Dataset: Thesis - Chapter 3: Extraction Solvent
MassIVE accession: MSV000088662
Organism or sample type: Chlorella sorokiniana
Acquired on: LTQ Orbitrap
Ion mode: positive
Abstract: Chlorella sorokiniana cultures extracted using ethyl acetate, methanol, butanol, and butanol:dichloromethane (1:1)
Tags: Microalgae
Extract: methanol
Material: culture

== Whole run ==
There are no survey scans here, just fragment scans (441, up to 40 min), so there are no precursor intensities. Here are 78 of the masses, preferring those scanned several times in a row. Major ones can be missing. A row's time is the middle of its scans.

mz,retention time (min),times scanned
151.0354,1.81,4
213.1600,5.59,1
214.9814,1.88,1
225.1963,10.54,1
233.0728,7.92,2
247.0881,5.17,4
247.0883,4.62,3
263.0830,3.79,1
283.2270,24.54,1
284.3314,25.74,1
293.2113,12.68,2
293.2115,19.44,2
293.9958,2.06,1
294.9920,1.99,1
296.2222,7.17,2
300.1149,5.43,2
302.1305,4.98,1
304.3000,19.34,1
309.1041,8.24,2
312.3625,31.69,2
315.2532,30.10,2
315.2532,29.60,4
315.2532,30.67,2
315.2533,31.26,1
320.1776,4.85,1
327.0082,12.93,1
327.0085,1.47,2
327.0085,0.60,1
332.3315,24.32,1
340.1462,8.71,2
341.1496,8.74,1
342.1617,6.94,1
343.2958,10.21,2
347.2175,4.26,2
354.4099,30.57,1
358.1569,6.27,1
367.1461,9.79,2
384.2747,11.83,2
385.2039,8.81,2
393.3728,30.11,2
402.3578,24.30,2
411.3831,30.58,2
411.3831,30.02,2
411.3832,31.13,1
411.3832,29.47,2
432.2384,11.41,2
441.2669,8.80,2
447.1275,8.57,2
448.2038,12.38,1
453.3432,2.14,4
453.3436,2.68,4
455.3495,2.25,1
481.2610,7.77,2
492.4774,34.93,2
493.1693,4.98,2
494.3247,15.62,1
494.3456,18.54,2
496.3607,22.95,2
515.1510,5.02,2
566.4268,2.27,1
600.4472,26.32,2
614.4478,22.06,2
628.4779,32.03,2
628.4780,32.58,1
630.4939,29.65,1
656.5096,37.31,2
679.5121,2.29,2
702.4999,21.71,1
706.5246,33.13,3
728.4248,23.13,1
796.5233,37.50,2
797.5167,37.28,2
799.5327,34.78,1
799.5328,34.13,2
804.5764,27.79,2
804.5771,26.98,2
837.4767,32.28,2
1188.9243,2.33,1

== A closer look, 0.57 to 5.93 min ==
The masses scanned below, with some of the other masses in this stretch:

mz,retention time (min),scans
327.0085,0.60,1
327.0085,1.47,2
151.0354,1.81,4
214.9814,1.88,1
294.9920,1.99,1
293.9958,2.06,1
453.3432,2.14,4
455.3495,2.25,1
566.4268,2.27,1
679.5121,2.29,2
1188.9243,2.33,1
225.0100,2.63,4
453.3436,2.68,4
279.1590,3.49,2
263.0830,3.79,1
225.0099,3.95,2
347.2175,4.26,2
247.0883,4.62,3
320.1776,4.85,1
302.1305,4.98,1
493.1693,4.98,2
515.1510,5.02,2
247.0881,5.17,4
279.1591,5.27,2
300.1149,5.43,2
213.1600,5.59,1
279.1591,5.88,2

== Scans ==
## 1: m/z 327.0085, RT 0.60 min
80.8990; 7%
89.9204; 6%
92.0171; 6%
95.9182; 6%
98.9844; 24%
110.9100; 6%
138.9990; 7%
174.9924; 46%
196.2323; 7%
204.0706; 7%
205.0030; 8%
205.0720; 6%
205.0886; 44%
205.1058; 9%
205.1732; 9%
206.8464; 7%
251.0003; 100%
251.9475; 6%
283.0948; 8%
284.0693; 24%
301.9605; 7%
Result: Ion formula C9H19Cl3O4P+; adduct and structure open. A better scan would help confirm this.

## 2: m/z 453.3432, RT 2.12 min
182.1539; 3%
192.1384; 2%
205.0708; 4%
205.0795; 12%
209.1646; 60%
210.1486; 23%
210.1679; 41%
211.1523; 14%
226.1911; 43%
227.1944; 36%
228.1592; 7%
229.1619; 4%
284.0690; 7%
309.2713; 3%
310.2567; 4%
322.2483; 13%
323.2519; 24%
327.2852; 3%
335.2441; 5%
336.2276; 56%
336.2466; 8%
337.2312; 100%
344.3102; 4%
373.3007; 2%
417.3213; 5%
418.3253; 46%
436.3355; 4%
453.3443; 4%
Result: Best ion formula, uncertain: C24H45N4O4+. A better scan would help confirm this. Much of the strong signal is not assigned to this ion.

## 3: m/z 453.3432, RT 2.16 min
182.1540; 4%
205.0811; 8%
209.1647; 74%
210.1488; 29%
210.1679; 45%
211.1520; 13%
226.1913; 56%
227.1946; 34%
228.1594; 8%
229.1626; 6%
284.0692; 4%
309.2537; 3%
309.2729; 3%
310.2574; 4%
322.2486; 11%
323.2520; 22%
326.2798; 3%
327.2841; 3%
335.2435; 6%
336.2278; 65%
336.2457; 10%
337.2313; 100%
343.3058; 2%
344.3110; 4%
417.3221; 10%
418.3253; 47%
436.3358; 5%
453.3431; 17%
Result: Best ion formula, uncertain: C24H45N4O4+. A better scan would help confirm this. Much of the strong signal is not assigned to this ion.

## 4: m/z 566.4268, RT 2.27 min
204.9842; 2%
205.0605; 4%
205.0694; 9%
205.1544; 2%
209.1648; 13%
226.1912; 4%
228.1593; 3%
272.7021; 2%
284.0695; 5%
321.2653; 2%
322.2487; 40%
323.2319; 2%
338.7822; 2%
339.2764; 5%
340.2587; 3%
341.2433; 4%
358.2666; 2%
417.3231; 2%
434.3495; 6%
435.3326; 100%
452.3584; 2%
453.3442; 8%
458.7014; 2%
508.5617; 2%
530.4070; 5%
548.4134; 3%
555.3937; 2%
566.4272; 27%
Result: Best ion formula, uncertain: C30H56N5O5+.
Fragment ions:
  m/z 566.4272 C30H56N5O5+ precursor
  m/z 530.4070 C30H52N5O3+ (loss of 2 H2O)
  m/z 453.3442 C24H45N4O4+
  m/z 435.3326 C24H43N4O3+
  m/z 434.3495 C24H44N5O2+
  m/z 341.2433 C18H33N2O4+
  m/z 339.2764 C18H35N4O2+
  m/z 322.2487 C18H32N3O2+
  m/z 209.1648 C12H21N2O+

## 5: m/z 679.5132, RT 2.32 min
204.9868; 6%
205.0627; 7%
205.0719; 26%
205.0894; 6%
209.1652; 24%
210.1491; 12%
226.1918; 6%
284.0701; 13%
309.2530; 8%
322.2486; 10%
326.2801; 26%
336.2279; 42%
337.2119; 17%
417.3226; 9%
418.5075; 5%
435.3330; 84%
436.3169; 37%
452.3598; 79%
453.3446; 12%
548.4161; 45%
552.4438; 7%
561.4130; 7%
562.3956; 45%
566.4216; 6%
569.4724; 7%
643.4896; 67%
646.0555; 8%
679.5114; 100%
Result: Best ion formula, uncertain: C36H67N6O6+.
Fragment ions:
  m/z 679.5114 C36H67N6O6+ precursor
  m/z 643.4896 C36H63N6O4+ (loss of 2 H2O)
  m/z 562.3956 C30H52N5O5+
  m/z 561.4130 C30H53N6O4+
  m/z 548.4161 C30H54N5O4+
  m/z 452.3598 C24H46N5O3+
  m/z 436.3169 C24H42N3O4+
  m/z 435.3330 C24H43N4O3+
  m/z 417.3226 C24H41N4O2+
  m/z 337.2119 C18H29N2O4+
  m/z 336.2279 C18H30N3O3+
  m/z 326.2801 C18H36N3O2+
  m/z 322.2486 C18H32N3O2+
  m/z 309.2530 C18H33N2O2+
  m/z 226.1918 C12H24N3O+
  m/z 210.1491 C12H20NO2+
  m/z 209.1652 C12H21N2O+
Ranked candidates for C36H66N6O6 [M+H]+:
  O=C1CCCCC(=O)NCCCCCCNC(=O)CCCCC(=O)NCCCCCCNC(=O)CCCCC(=O)NCCCCCCN1 17%
  O=C1CCCCCNC(=O)CCCCCNC(=O)CCCCCNC(=O)CCCCCNC(=O)CCCCCNC(=O)CCCCCN1 14%
  none of these 69%

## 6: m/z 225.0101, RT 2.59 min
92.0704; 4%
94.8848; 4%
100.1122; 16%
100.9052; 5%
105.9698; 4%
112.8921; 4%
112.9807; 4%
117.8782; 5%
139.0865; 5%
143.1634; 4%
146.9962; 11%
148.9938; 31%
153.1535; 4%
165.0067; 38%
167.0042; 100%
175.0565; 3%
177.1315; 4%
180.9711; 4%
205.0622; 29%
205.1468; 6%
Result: Probably not a sample metabolite as such: calcium adduct ion, CaC5H13O5S+.

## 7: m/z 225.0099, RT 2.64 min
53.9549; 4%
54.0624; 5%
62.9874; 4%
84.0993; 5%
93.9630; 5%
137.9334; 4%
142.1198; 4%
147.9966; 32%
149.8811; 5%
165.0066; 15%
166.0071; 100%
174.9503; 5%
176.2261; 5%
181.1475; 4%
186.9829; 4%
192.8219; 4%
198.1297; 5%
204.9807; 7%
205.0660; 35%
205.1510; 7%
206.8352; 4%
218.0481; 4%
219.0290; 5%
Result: Best ion formula, uncertain: C7H10KN2O2S+. A better scan would help confirm this. Much of the strong signal is not assigned to this ion.

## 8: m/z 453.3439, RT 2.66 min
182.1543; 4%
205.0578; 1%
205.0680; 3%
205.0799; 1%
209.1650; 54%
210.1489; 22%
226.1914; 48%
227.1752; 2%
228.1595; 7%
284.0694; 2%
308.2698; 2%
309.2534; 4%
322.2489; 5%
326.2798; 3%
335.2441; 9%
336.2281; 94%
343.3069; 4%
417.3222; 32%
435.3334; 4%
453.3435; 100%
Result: Best ion formula, uncertain: C24H45N4O4+.
Fragment ions:
  m/z 453.3435 C24H45N4O4+ precursor
  m/z 417.3222 C24H41N4O2+ (loss of 2 H2O)
  m/z 343.3069 C18H39N4O2+
  m/z 336.2281 C18H30N3O3+
  m/z 335.2441 C18H31N4O2+
  m/z 322.2489 C18H32N3O2+
  m/z 309.2534 C18H33N2O2+
  m/z 228.1595 C12H22NO3+
  m/z 226.1914 C12H24N3O+
  m/z 210.1489 C12H20NO2+
  m/z 209.1650 C12H21N2O+

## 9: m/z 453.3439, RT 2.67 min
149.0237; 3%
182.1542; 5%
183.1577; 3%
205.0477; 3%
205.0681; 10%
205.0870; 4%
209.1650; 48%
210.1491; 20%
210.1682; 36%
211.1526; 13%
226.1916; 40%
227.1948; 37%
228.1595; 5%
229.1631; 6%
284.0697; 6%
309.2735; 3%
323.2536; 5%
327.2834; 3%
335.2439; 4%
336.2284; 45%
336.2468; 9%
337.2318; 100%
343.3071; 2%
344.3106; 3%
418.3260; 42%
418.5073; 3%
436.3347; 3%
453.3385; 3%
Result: Best ion formula, uncertain: C24H45N4O4+. A better scan would help confirm this. Much of the strong signal is not assigned to this ion.

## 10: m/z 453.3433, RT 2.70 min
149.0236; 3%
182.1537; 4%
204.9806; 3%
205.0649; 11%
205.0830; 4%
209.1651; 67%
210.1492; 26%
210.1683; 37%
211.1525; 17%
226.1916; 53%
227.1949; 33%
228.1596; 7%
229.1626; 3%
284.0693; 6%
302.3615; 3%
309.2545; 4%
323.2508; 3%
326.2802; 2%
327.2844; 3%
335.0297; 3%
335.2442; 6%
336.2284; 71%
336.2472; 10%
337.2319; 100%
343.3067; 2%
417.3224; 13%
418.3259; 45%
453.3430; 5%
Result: Best ion formula, uncertain: C24H45N4O4+. A better scan would help confirm this.
Fragment ions:
  m/z 453.3430 C24H45N4O4+ precursor
  m/z 417.3224 C24H41N4O2+ (loss of 2 H2O)
  m/z 336.2284 C18H30N3O3+
  m/z 335.2442 C18H31N4O2+
  m/z 228.1596 C12H22NO3+
  m/z 226.1916 C12H24N3O+
  m/z 210.1492 C12H20NO2+
  m/z 209.1651 C12H21N2O+
  m/z 182.1537 C11H20NO+

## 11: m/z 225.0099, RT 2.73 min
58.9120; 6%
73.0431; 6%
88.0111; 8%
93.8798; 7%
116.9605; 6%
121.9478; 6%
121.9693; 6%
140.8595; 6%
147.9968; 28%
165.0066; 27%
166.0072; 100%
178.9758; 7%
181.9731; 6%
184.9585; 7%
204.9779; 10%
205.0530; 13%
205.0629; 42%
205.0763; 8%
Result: Best ion formula, uncertain: C7H10KN2O2S+. A better scan would help confirm this.

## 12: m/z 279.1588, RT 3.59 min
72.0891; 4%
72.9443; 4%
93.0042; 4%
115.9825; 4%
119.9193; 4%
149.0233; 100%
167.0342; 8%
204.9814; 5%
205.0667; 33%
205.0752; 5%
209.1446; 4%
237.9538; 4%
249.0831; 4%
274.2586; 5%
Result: Likely formula C16H22O4 ([M+H]+, ion C16H23O4+). A better scan would help confirm this.
Fragment ions:
  m/z 167.0342 C8H7O4+
Ranked candidates for C16H22O4 [M+H]+:
  Dibutyl phthalate, CCCCOC(=O)c1ccccc1C(=O)OCCCC 10%
  none of these 90%

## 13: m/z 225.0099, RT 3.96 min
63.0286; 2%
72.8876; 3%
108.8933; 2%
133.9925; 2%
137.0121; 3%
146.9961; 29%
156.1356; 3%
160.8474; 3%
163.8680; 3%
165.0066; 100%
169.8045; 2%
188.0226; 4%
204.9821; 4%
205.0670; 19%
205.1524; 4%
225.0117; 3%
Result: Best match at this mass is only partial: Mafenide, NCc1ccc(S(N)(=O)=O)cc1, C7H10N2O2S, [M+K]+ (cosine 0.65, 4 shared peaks).

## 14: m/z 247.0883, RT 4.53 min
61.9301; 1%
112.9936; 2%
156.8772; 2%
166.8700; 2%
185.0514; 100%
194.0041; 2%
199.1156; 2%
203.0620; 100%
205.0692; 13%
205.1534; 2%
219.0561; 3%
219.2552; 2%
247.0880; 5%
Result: Ranked ion formulas (unconfirmed): C14H16O2P+, score 0.60.

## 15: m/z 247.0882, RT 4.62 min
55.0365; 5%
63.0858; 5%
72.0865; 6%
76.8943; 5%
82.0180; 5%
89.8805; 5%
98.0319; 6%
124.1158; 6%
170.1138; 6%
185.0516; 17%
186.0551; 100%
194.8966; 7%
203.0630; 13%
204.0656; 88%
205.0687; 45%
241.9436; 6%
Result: Probably not a sample metabolite as such: calcium adduct ion, CaC12H17NO2+.

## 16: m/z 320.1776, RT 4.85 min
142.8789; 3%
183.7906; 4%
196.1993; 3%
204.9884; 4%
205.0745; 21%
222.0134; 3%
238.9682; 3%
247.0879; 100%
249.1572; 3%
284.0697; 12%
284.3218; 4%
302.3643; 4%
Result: Ranked ion formulas (unconfirmed): C18H27NO2P+, score 0.13.

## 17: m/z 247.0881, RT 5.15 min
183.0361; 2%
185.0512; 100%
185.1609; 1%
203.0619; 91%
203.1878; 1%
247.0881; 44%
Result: Ranked ion formulas (unconfirmed): C14H16O2P+, score 0.73.

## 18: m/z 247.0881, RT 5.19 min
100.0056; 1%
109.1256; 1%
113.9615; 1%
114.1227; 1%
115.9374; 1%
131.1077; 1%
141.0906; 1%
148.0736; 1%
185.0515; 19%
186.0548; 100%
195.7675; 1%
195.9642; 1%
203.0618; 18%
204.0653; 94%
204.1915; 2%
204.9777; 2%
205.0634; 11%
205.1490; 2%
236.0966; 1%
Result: Probably not a sample metabolite as such: calcium adduct ion, CaC12H17NO2+.

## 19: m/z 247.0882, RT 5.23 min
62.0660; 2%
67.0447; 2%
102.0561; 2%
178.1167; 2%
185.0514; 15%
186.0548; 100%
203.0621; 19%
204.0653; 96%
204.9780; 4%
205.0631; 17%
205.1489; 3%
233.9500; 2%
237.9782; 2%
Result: Probably not a sample metabolite as such: calcium adduct ion, CaC12H17NO2+.

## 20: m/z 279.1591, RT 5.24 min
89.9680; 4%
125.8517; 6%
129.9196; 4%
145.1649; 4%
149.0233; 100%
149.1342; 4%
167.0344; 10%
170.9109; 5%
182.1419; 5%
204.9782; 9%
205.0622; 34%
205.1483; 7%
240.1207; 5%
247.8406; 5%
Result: Likely formula C16H22O4 ([M+H]+, ion C16H23O4+). Likely class: Benzene and substituted derivatives.
Fragment ions:
  m/z 167.0344 C8H7O4+

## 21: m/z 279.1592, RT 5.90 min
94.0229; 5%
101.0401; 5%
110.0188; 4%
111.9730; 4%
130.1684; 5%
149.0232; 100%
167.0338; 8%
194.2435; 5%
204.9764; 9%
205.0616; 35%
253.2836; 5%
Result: Best ion formula, uncertain: C16H23O4+. Likely class: Benzene and substituted derivatives.
Fragment ions:
  m/z 167.0338 C8H7O4+
Ranked candidates for C16H22O4 [M+H]+:
  Diisobutyl phthalate, CC(C)COC(=O)c1ccccc1C(=O)OCC(C)C 14%
  none of these 86%

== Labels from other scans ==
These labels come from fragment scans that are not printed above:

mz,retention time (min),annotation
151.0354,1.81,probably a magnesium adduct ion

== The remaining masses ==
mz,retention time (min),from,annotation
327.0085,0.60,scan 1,probably C9H19Cl3O4P+
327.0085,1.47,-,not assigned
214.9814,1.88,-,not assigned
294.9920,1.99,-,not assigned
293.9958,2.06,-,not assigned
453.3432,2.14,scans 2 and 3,tentatively C24H45N4O4+ (the spectrum may be mixed)
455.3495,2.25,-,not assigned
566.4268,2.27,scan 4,tentatively C30H56N5O5+
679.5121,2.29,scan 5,tentatively C36H67N6O6+
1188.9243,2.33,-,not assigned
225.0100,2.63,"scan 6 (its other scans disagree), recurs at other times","probably a calcium adduct ion (perhaps background, or a peak's tail)"
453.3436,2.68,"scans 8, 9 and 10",tentatively C24H45N4O4+
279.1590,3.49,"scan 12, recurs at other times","probably C16H22O4 [M+H]+ (perhaps background, or a peak's tail)"
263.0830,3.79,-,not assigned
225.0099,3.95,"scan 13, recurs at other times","not assigned (perhaps background, or a peak's tail)"
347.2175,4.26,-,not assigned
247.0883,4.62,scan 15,probably a calcium adduct ion
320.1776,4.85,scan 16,not assigned
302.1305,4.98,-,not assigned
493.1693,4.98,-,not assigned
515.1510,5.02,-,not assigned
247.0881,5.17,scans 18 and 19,probably a calcium adduct ion
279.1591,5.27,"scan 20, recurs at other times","probably C16H22O4 [M+H]+ (perhaps background, or a peak's tail)"
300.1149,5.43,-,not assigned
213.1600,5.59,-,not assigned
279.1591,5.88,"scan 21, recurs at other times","tentatively C16H23O4+ (perhaps background, or a peak's tail)"